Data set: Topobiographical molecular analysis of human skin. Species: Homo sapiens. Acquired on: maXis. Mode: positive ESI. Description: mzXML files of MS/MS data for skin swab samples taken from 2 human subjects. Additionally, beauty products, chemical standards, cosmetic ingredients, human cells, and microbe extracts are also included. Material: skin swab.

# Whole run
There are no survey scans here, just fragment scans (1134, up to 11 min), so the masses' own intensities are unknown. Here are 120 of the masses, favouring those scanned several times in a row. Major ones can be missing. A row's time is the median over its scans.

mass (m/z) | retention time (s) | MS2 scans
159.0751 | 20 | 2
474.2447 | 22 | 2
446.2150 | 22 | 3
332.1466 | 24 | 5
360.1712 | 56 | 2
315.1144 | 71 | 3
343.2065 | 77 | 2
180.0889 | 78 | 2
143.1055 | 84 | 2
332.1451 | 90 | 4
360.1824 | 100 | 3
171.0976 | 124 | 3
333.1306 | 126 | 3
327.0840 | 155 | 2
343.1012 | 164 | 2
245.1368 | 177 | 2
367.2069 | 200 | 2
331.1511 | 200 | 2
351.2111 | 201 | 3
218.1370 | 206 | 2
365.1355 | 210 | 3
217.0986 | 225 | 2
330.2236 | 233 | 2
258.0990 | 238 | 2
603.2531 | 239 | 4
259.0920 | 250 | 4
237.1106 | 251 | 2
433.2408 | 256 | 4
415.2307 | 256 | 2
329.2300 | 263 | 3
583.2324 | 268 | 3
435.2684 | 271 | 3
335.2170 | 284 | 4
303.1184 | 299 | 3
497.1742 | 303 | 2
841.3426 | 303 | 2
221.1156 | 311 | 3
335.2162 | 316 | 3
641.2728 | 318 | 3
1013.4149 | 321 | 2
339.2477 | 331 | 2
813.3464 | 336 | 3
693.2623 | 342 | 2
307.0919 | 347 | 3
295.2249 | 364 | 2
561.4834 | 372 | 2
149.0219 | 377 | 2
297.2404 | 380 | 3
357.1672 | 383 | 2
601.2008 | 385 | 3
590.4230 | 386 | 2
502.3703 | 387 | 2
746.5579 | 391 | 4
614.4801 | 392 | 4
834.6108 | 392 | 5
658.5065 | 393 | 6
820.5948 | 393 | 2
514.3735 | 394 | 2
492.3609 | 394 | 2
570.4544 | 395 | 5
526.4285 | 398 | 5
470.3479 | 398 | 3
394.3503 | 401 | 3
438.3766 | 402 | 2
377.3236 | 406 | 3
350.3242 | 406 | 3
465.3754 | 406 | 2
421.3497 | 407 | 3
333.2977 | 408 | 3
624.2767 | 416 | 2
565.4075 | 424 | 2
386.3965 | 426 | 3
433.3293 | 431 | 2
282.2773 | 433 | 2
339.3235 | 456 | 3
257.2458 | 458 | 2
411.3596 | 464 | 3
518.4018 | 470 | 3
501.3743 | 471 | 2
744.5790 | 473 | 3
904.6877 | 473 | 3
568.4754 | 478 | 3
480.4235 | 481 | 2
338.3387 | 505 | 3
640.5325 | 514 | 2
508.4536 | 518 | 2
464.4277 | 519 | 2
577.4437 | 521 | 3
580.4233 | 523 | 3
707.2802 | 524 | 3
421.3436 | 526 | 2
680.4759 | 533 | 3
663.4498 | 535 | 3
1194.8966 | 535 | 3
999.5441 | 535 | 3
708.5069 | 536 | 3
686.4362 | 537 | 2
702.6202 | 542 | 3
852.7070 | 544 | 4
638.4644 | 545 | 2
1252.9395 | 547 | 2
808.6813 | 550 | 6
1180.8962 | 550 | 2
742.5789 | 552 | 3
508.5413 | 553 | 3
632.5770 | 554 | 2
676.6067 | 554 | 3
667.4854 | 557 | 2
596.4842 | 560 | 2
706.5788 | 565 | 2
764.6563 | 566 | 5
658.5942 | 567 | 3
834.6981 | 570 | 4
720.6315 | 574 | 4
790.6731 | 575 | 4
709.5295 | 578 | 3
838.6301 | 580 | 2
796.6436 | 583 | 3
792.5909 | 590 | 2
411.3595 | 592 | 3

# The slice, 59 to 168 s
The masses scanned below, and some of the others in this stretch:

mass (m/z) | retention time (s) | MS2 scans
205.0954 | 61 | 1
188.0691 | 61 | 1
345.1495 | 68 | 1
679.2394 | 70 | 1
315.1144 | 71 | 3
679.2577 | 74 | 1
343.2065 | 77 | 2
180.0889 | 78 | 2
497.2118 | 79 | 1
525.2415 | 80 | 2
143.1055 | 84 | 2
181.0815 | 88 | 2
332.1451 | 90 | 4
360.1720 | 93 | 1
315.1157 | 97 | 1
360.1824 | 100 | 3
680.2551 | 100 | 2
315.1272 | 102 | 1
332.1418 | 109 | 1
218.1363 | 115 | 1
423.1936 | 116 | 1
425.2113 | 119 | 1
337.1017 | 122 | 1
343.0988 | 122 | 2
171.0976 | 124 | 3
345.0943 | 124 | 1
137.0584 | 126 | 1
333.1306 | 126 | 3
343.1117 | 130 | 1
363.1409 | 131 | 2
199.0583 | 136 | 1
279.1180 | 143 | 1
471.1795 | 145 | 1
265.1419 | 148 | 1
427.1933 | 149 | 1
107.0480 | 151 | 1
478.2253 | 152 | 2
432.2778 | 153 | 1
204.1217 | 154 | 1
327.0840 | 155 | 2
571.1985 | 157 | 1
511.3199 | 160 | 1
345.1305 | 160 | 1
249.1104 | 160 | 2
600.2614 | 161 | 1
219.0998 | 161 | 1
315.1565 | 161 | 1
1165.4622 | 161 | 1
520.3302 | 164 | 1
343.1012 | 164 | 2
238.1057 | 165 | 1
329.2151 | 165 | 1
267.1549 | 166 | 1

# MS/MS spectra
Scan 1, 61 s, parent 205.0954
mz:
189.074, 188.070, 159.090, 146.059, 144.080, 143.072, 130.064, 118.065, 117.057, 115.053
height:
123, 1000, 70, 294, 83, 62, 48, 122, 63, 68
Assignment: [M+H]+ of C11H12N2O2, probably Tryptophan, NC(Cc1c[nH]c2ccccc12)C(=O)O.
Ranked candidates for C11H12N2O2 [M+H]+: Tryptophan, NC(Cc1c[nH]c2ccccc12)C(=O)O: 0.83; none of these: 0.17
Assigned peaks: 115.053 C9H7+ loss of C2H6N2O2; 118.065 C8H8N+ (*c1c[nH]c2ccccc12); 130.064 C9H8N+ indolylmethyl (quinolinium); 144.080 C10H10N+ loss of CH3NO2; 146.059 C9H8NO+ loss of C2H5NO; 159.090 C10H11N2+ tryptophan immonium; 188.070 C11H10NO2+ loss of NH3

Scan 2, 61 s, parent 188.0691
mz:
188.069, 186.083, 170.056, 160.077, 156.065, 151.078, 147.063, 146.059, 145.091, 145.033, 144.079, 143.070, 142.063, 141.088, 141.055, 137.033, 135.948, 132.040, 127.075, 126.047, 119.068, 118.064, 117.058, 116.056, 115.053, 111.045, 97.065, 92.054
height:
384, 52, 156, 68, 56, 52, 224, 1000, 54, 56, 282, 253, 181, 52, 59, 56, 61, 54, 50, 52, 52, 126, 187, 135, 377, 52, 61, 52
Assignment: Elutes with scan 1, and the two masses fit one molecule, C11H12N2O2, as [M+H]+ there and [M+H-NH3]+ here. The ion is then C11H10NO2+.
Assigned peaks: 111.045 C6H7O2+ loss of C5H3N; 115.053 C9H7+ loss of C2H3NO2; 118.064 C8H8N+ loss of C3H2O2; 142.063 C10H8N+ loss of CH2O2; 144.079 C10H10N+ loss of CO2; 146.059 C9H8NO+ loss of C2H2O; 188.069 precursor

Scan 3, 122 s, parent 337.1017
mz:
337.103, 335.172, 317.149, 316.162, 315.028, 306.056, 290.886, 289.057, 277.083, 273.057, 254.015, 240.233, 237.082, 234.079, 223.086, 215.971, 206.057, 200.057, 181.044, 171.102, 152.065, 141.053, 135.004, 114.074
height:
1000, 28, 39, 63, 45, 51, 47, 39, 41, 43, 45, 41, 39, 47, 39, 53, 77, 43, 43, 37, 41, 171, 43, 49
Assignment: Ion formula probably C18H18NaO5+. This ion alone may not settle the call.

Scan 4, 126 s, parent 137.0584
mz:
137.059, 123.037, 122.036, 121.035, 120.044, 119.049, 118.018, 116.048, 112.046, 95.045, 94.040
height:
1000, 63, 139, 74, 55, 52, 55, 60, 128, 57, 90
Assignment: Ion formula probably C8H9O2+. This scan alone may not settle the call.

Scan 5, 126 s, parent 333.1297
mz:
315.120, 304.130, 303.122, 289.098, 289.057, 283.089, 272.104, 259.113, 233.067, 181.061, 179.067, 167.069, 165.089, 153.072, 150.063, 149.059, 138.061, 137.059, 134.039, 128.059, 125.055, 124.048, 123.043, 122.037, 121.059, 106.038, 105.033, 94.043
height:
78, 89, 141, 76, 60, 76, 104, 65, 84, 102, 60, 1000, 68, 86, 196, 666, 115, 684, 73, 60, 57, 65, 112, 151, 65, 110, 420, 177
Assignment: Ion formula probably C18H21O6+. This scan alone may not settle the call.
Assigned peaks: 105.033 C7H5O+; 123.043 C7H7O2+; 137.059 C8H9O2+; 149.059 C9H9O2+; 165.089 C10H13O2+; 167.069 C9H11O3+; 303.122 C17H19O5+ loss of CH2O; 315.120 C18H19O5+ loss of H2O

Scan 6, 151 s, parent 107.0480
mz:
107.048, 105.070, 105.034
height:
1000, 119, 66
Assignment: Composition C7H7O+; not identified further. Possibly formed in the source.

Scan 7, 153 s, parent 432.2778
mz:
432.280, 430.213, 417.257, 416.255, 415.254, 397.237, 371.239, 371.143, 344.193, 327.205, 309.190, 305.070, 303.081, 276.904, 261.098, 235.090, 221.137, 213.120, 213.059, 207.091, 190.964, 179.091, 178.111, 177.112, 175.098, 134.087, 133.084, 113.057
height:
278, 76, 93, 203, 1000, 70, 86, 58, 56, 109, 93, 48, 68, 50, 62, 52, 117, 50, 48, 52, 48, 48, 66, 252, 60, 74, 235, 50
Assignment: [M+NH4]+ of C18H38O10, probably Nonaethylene glycol, OCCOCCOCCOCCOCCOCCOCCOCCOCCO. Likely class: Organooxygen compounds. This scan alone may not settle the call.
Ranked candidates for C18H38O10 [M+NH4]+: Nonaethylene glycol, OCCOCCOCCOCCOCCOCCOCCOCCOCCO: 0.77; none of these: 0.23
Assigned peaks: 133.084 C6H13O3+ (*CCOCCOCCO); 177.112 C8H17O4+ (*CCOCCOCCOCCO); 179.091 C7H15O5+; 213.059 C6H13O8+; 221.137 C10H21O5+ (*CCOCCOCCOCCOCCO); 344.193 C13H30NO9+ loss of C5H12O; 397.237 C18H37O9+ loss of H2O + NH3; 415.254 C18H39O10+ loss of NH3; 432.280 precursor

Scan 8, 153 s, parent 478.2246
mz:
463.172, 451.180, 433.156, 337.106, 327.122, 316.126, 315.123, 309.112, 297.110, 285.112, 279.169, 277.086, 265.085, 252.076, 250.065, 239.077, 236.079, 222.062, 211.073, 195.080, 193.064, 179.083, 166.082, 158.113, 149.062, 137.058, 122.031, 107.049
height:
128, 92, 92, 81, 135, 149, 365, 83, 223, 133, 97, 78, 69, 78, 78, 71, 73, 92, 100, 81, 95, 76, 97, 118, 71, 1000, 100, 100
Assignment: [M+NH4]+ of C21H32O11; probably CC(CCc1ccc(O)cc1)OC1OC(COC2OCC(O)(CO)C2O)C(O)C(O)C1O or a near isomer. This scan alone may not settle the call.
Ranked candidates for C21H32O11 [M+NH4]+: CC(CCc1ccc(O)cc1)OC1OC(COC2OCC(O)(CO)C2O)C(O)C(O)C1O: 0.44; CC(CCc1ccc(O)cc1)OC1OC(COC2OC(CO)C(O)C2O)C(O)C(O)C1O: 0.03; CC(CCc1ccc(O)cc1)OC1OC(COC2OCC(O)C(O)C2O)C(O)C(O)C1O: 0.03; none of these: 0.50
Assigned peaks: 107.049 C7H7O+; 137.058 C8H9O2+; 179.083 C14H11+; 193.064 C14H9O+; 195.080 C14H11O+; 211.073 C14H11O2+; 222.062 C7H12NO7+; 315.123 C18H19O5+

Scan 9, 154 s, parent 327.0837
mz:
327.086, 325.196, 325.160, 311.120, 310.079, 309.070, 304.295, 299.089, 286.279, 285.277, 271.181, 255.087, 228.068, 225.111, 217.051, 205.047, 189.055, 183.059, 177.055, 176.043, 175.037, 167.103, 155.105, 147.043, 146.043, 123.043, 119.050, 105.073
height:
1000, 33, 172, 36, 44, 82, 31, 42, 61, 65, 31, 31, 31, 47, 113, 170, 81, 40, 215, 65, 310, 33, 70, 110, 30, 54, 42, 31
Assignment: Ion formula probably C18H15O6+. This scan alone may not settle the call.
Assigned peaks: 119.050 C8H7O+; 123.043 C7H7O2+; 147.043 C9H7O2+; 175.037 C10H7O3+; 177.055 C10H9O3+; 189.055 C11H9O3+; 205.047 C11H9O4+; 299.089 C17H15O5+ loss of CO; 309.070 C18H13O5+ loss of H2O; 327.086 precursor

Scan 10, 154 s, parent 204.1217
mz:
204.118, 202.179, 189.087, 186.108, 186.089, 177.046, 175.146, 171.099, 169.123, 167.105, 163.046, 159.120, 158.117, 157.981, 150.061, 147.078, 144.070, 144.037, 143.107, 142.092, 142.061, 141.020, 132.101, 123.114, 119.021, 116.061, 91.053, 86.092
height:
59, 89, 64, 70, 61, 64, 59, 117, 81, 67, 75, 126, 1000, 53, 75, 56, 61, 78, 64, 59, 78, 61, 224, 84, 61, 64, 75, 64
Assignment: Ion formula probably C9H18NO4+. Likely class: Carboxylic acids and derivatives.
Assigned peaks: 91.053 C7H7+; 132.101 C6H14NO2+ loss of C3H4O2; 143.107 C8H15O2+ loss of CH3NO2; 158.117 C8H16NO2+ loss of CH2O2

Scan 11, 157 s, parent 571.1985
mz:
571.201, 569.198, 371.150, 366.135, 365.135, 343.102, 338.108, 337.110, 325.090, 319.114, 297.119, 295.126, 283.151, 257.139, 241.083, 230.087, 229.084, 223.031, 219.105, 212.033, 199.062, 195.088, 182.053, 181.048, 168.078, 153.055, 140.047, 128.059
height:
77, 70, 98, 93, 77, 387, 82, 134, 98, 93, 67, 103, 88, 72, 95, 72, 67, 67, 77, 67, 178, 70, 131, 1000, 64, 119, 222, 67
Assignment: Ion C26H35O14+, likely [M+H]+ of C26H34O14; structure open. This scan alone may not settle the call.
Assigned peaks: 153.055 C8H9O3+; 181.048 C9H9O4+; 229.084 C14H13O3+; 241.083 C15H13O3+; 257.139 C13H21O5+; 283.151 C15H23O5+; 297.119 C11H21O9+; 319.114 C17H19O6+; 325.090 C15H17O8+; 337.110 C13H21O10+; 343.102 C15H19O9+

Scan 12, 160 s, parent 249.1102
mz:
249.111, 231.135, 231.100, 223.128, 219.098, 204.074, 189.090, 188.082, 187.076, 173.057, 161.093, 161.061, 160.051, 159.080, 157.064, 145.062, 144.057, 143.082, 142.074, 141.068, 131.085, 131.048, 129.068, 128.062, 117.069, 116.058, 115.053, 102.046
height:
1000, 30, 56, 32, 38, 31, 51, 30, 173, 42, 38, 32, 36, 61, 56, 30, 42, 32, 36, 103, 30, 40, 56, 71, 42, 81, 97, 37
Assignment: Ion formula probably C14H17O4+. This scan alone may not settle the call.
Ranked candidates for C14H16O4 [M+H]+: 9alpha-Hydroxyfraxinellone, CC1=C2C(=O)OC(c3ccoc3)C2(C)CCC1O: 0.07; CC1=C2C(=O)OC(c3ccoc3)C2(C)C(O)CC1: 0.04; none of these: 0.89
Assigned peaks: 115.053 C9H7+; 117.069 C9H9+; 129.068 C10H9+; 131.048 C9H7O+; 131.085 C10H11+; 141.068 C11H9+; 157.064 C11H9O+ loss of C3H8O3; 159.080 C11H11O+ loss of C3H6O3; 187.076 C12H11O2+ loss of C2H6O2; 189.090 C12H13O2+ loss of C2H4O2; 219.098 C13H15O3+ loss of CH2O; 231.100 C14H15O3+ loss of H2O; 249.111 precursor

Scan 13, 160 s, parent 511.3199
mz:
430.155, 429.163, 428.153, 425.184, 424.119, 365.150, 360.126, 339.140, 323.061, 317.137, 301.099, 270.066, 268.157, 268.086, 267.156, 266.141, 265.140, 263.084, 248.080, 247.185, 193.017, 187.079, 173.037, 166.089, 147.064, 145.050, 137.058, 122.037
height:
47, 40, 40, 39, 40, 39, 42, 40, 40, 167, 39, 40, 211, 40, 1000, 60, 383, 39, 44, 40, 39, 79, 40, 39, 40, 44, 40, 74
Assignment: Ion formula probably C26H48NaO8+. This ion alone may not settle the call.
Assigned peaks: 145.050 C6H9O4+; 147.064 C6H11O4+; 339.140 C15H24NaO7+

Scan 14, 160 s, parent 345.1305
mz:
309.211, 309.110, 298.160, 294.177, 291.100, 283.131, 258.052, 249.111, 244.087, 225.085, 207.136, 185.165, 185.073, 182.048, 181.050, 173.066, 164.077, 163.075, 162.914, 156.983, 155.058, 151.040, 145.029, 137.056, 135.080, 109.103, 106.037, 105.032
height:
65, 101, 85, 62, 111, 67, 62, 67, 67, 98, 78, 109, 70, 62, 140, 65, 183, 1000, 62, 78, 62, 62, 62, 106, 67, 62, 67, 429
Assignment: Ion formula probably C19H21O6+. This scan alone may not settle the call.
Assigned peaks: 105.032 C7H5O+; 135.080 C9H11O+; 145.029 C9H5O2+; 151.040 C8H7O3+; 163.075 C10H11O2+; 181.050 C9H9O4+; 249.111 C14H17O4+ loss of C5H4O2; 283.131 C18H19O3+ loss of CH2O3; 291.100 C19H15O3+ loss of 3 H2O; 309.110 C19H17O4+ loss of 2 H2O

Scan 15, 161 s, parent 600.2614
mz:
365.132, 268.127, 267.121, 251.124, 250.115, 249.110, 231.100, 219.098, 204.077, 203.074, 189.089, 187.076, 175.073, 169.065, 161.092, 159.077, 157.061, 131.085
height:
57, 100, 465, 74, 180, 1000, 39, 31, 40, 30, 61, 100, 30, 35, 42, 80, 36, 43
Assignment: Tentatively Lyoniresinol 9'-glucoside, COc1cc(C2c3c(cc(OC)c(O)c3OC)CC(CO)C2COC2OC(CO)C(O)C(O)C2O)cc(OC)c1O or a related isomer (C28H38O13, [M+NH4]+). Likely class: Lignan glycosides.
Assigned peaks: 131.085 C10H11+; 187.076 C12H11O2+; 189.089 C12H13O2+; 249.110 C14H17O4+; 251.124 C14H19O4+; 267.121 C14H19O5+

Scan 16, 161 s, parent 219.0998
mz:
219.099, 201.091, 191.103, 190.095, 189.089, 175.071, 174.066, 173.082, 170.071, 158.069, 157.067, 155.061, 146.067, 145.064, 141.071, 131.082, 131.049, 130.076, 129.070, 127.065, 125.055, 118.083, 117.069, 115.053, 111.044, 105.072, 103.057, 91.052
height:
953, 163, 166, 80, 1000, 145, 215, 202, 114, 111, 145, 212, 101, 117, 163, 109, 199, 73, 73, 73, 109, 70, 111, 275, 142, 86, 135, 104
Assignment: Ion formula probably C13H15O3+.
Assigned peaks: 91.052 C7H7+; 111.044 C6H7O2+; 115.053 C9H7+; 117.069 C9H9+; 129.070 C10H9+ loss of C3H6O3; 131.049 C9H7O+ loss of C4H8O2; 141.071 C11H9+ loss of C2H6O3; 145.064 C10H9O+ loss of C3H6O2; 189.089 C12H13O2+ loss of CH2O; 191.103 C12H15O2+ loss of CO; 201.091 C13H13O2+ loss of H2O; 219.099 precursor

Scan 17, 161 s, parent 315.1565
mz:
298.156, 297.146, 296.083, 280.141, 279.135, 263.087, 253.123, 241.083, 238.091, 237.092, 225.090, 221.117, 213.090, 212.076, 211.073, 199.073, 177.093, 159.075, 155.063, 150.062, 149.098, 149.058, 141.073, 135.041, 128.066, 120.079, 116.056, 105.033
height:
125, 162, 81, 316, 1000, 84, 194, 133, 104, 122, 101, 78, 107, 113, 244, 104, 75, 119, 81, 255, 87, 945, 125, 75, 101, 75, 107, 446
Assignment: Reads as calcium adduct ion (CaC13H27N2O4+).

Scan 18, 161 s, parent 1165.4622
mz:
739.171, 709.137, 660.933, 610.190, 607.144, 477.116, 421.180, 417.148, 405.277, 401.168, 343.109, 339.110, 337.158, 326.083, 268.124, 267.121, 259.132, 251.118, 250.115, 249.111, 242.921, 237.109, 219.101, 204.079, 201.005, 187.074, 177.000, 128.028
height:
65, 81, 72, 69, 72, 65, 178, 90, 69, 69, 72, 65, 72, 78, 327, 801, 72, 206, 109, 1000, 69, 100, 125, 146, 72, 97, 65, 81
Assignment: Comes out with scan 15, and the two masses fit one molecule, C28H38O13, as [M+NH4]+ there and [2M+H]+ here. Tentatively Lyoniresinol 9'-glucoside, COc1cc(C2c3c(cc(OC)c(O)c3OC)CC(CO)C2COC2OC(CO)C(O)C(O)C2O)cc(OC)c1O or a related isomer (C28H38O13, [2M+H]+). This ion alone may not settle the call.
Assigned peaks: 177.000 C5H5O7+; 187.074 C12H11O2+; 219.101 C13H15O3+; 237.109 C13H17O4+; 249.111 C14H17O4+; 259.132 C16H19O3+; 267.121 C14H19O5+; 337.158 C25H21O+; 343.109 C26H15O+; 401.168 C15H29O12+; 405.277 C28H37O2+; 709.137 C27H33O22+

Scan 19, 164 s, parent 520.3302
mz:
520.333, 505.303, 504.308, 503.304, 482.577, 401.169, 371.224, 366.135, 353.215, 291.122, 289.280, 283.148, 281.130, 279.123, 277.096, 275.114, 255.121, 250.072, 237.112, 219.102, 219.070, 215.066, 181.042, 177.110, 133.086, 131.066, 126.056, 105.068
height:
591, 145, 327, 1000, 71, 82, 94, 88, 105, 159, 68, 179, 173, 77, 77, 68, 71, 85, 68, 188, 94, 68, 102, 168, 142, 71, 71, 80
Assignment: Tentatively undecaethylene glycol, OCCOCCOCCOCCOCCOCCOCCOCCOCCOCCOCCO or a related isomer (C22H46O12, [M+NH4]+). This scan alone may not settle the call.
Ranked candidates for C22H46O12 [M+NH4]+: undecaethylene glycol, OCCOCCOCCOCCOCCOCCOCCOCCOCCOCCOCCO: 0.27; none of these: 0.73
Assigned peaks: 105.068 C8H9+; 133.086 C6H13O3+; 177.110 C8H17O4+; 219.102 C13H15O3+; 237.112 C13H17O4+; 255.121 C13H19O5+; 279.123 C15H19O5+; 371.224 C16H35O9+; 503.304 C22H47O12+ loss of NH3; 520.333 precursor

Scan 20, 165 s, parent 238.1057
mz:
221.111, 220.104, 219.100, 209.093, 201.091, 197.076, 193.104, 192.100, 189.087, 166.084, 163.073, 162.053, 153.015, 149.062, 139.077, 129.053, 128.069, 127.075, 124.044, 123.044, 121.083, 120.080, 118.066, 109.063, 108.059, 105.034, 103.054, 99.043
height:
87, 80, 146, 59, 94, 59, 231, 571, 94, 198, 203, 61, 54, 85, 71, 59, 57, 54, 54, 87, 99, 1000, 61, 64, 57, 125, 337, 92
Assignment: Ion C12H16NO4+, likely [M+H]+ of C12H15NO4; structure open.
Ranked candidates for C12H15NO4 [M+H]+: N-lactoyl-phenylalanine, CC(O)C(=O)NC(Cc1ccccc1)C(=O)O: 0.22; 2-[(2-methoxyacetyl)amino]-3-phenylpropanoic acid, COCC(=O)NC(Cc1ccccc1)C(=O)O: 0.06; 2-(ethoxycarbonylamino)-3-phenylpropanoic acid, CCOC(=O)NC(Cc1ccccc1)C(=O)O: 0.04; none of these: 0.68
Assigned peaks: 99.043 C5H7O2+; 103.054 C8H7+; 105.034 C7H5O+; 109.063 C7H9O+; 118.066 C8H8N+; 120.080 C8H10N+; 123.044 C7H7O2+; 127.075 C7H11O2+; 128.069 C6H10NO2+; 129.053 C6H9O3+; 162.053 C9H8NO2+ loss of C3H8O2; 163.073 C10H11O2+ loss of C2H5NO2; 166.084 C9H12NO2+ loss of C3H4O2; 192.100 C11H14NO2+ loss of CH2O2

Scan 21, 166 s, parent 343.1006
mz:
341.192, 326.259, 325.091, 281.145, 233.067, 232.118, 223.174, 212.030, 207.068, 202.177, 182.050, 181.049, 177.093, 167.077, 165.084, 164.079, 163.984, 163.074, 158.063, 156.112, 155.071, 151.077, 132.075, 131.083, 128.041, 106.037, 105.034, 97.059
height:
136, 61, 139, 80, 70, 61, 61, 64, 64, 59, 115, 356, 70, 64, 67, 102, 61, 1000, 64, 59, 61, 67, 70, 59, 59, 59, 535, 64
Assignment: Ion C15H19O9+, likely [M+H-H2O]+ of C15H20O10; structure open. This scan alone may not settle the call.
Ranked candidates for C15H20O10 [M+H-H2O]+: COc1cc(C(=O)OCC2OC(O)C(O)C(O)C2O)cc(OC)c1O: 0.24; Benzoic acid + 1O, 2MeO, O-Hex, COc1cc(C(=O)OC2OC(CO)C(O)C(O)C2O)cc(OC)c1O: 0.07; COc1cc(C(=O)OC2C(O)OC(CO)C(O)C2O)cc(OC)c1O: 0.04; COc1cc(C(=O)OC2C(O)C(O)OC(CO)C2O)cc(OC)c1O (in silico): 0.03; none of these: 0.62
Assigned peaks: 105.034 C7H5O+; 155.071 C8H11O3+; 163.074 C10H11O2+; 181.049 C9H9O4+; 325.091 C15H17O8+ loss of H2O

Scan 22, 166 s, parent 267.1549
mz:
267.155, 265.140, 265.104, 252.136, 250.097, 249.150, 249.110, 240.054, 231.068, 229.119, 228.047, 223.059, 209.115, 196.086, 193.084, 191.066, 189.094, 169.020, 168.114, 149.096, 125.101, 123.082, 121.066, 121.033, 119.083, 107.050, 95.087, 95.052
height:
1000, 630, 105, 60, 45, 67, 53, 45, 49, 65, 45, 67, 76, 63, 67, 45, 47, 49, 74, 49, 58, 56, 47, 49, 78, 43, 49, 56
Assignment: Ion formula probably C13H24NaO4+. This scan alone may not settle the call.

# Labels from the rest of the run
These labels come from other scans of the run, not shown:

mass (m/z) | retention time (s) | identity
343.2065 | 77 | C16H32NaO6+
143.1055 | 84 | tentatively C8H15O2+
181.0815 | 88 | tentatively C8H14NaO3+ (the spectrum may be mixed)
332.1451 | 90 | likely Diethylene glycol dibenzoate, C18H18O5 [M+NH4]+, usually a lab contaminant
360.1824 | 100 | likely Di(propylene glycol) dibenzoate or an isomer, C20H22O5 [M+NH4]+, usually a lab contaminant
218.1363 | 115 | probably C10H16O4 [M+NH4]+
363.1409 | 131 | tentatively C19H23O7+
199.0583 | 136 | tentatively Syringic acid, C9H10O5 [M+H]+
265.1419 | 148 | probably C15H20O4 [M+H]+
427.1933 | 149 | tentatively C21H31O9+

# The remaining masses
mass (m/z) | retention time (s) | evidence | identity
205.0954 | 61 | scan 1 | likely Tryptophan, C11H12N2O2 [M+H]+
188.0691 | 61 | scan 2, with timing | probably [M+H-NH3]+ of the molecule that gives 205.0954 (likely Tryptophan)
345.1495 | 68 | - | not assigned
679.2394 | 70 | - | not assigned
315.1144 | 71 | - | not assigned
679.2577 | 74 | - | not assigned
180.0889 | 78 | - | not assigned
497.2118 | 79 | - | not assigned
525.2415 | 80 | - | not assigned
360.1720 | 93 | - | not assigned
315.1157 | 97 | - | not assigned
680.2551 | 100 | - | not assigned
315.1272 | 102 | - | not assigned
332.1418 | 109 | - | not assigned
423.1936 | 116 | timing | probably [2M+Na]+ of the molecule that gives 218.1363 (C10H16O4)
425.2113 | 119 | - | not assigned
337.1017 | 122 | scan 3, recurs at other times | tentatively C18H18NaO5+ (perhaps background, or a peak's tail)
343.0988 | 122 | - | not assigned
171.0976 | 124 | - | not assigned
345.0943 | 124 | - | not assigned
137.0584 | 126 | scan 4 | tentatively C8H9O2+
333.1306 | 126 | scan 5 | tentatively C18H21O6+
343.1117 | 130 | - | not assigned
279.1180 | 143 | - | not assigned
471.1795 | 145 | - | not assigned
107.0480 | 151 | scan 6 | probably C7H7O+
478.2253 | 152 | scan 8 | likely CC(CCc1ccc(O)cc1)OC1OC(COC2OCC(O)(CO)C2O)C(O)C(O)C1O or an isomer, C21H32O11 [M+NH4]+
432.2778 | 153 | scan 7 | likely Nonaethylene glycol, C18H38O10 [M+NH4]+, usually a lab contaminant
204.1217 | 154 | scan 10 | tentatively C9H18NO4+
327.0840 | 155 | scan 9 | tentatively C18H15O6+
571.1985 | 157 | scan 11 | probably C26H34O14 [M+H]+
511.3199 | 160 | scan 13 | tentatively C26H48NaO8+
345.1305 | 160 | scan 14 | tentatively C19H21O6+
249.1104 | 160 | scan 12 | tentatively C14H17O4+
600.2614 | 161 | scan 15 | tentatively Lyoniresinol 9'-glucoside or an isomer, C28H38O13 [M+NH4]+
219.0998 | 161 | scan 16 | tentatively C13H15O3+
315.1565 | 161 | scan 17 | probably a calcium adduct ion
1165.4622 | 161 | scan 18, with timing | probably [2M+H]+ of the molecule that gives 600.2614 (tentatively Lyoniresinol 9'-glucoside or an isomer)
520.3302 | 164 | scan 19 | tentatively undecaethylene glycol or an isomer, C22H46O12 [M+NH4]+, usually a lab contaminant
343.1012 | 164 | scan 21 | probably C15H20O10 [M+H-H2O]+
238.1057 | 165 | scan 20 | probably C12H15NO4 [M+H]+
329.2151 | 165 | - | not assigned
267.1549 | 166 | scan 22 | tentatively C13H24NaO4+

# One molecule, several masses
- At 61 s, 2 masses probably come from one molecule, likely Tryptophan (C11H12N2O2): 205.0954 [M+H]+ and 188.0691 [M+H-NH3]+.
- At 115 s, 2 masses probably come from one molecule, C10H16O4: 218.1363 [M+NH4]+ and 423.1936 [2M+Na]+.
- At 161 s, 2 masses probably come from one molecule, tentatively Lyoniresinol 9'-glucoside or an isomer (C28H38O13): 600.2614 [M+NH4]+ and 1165.4622 [2M+H]+.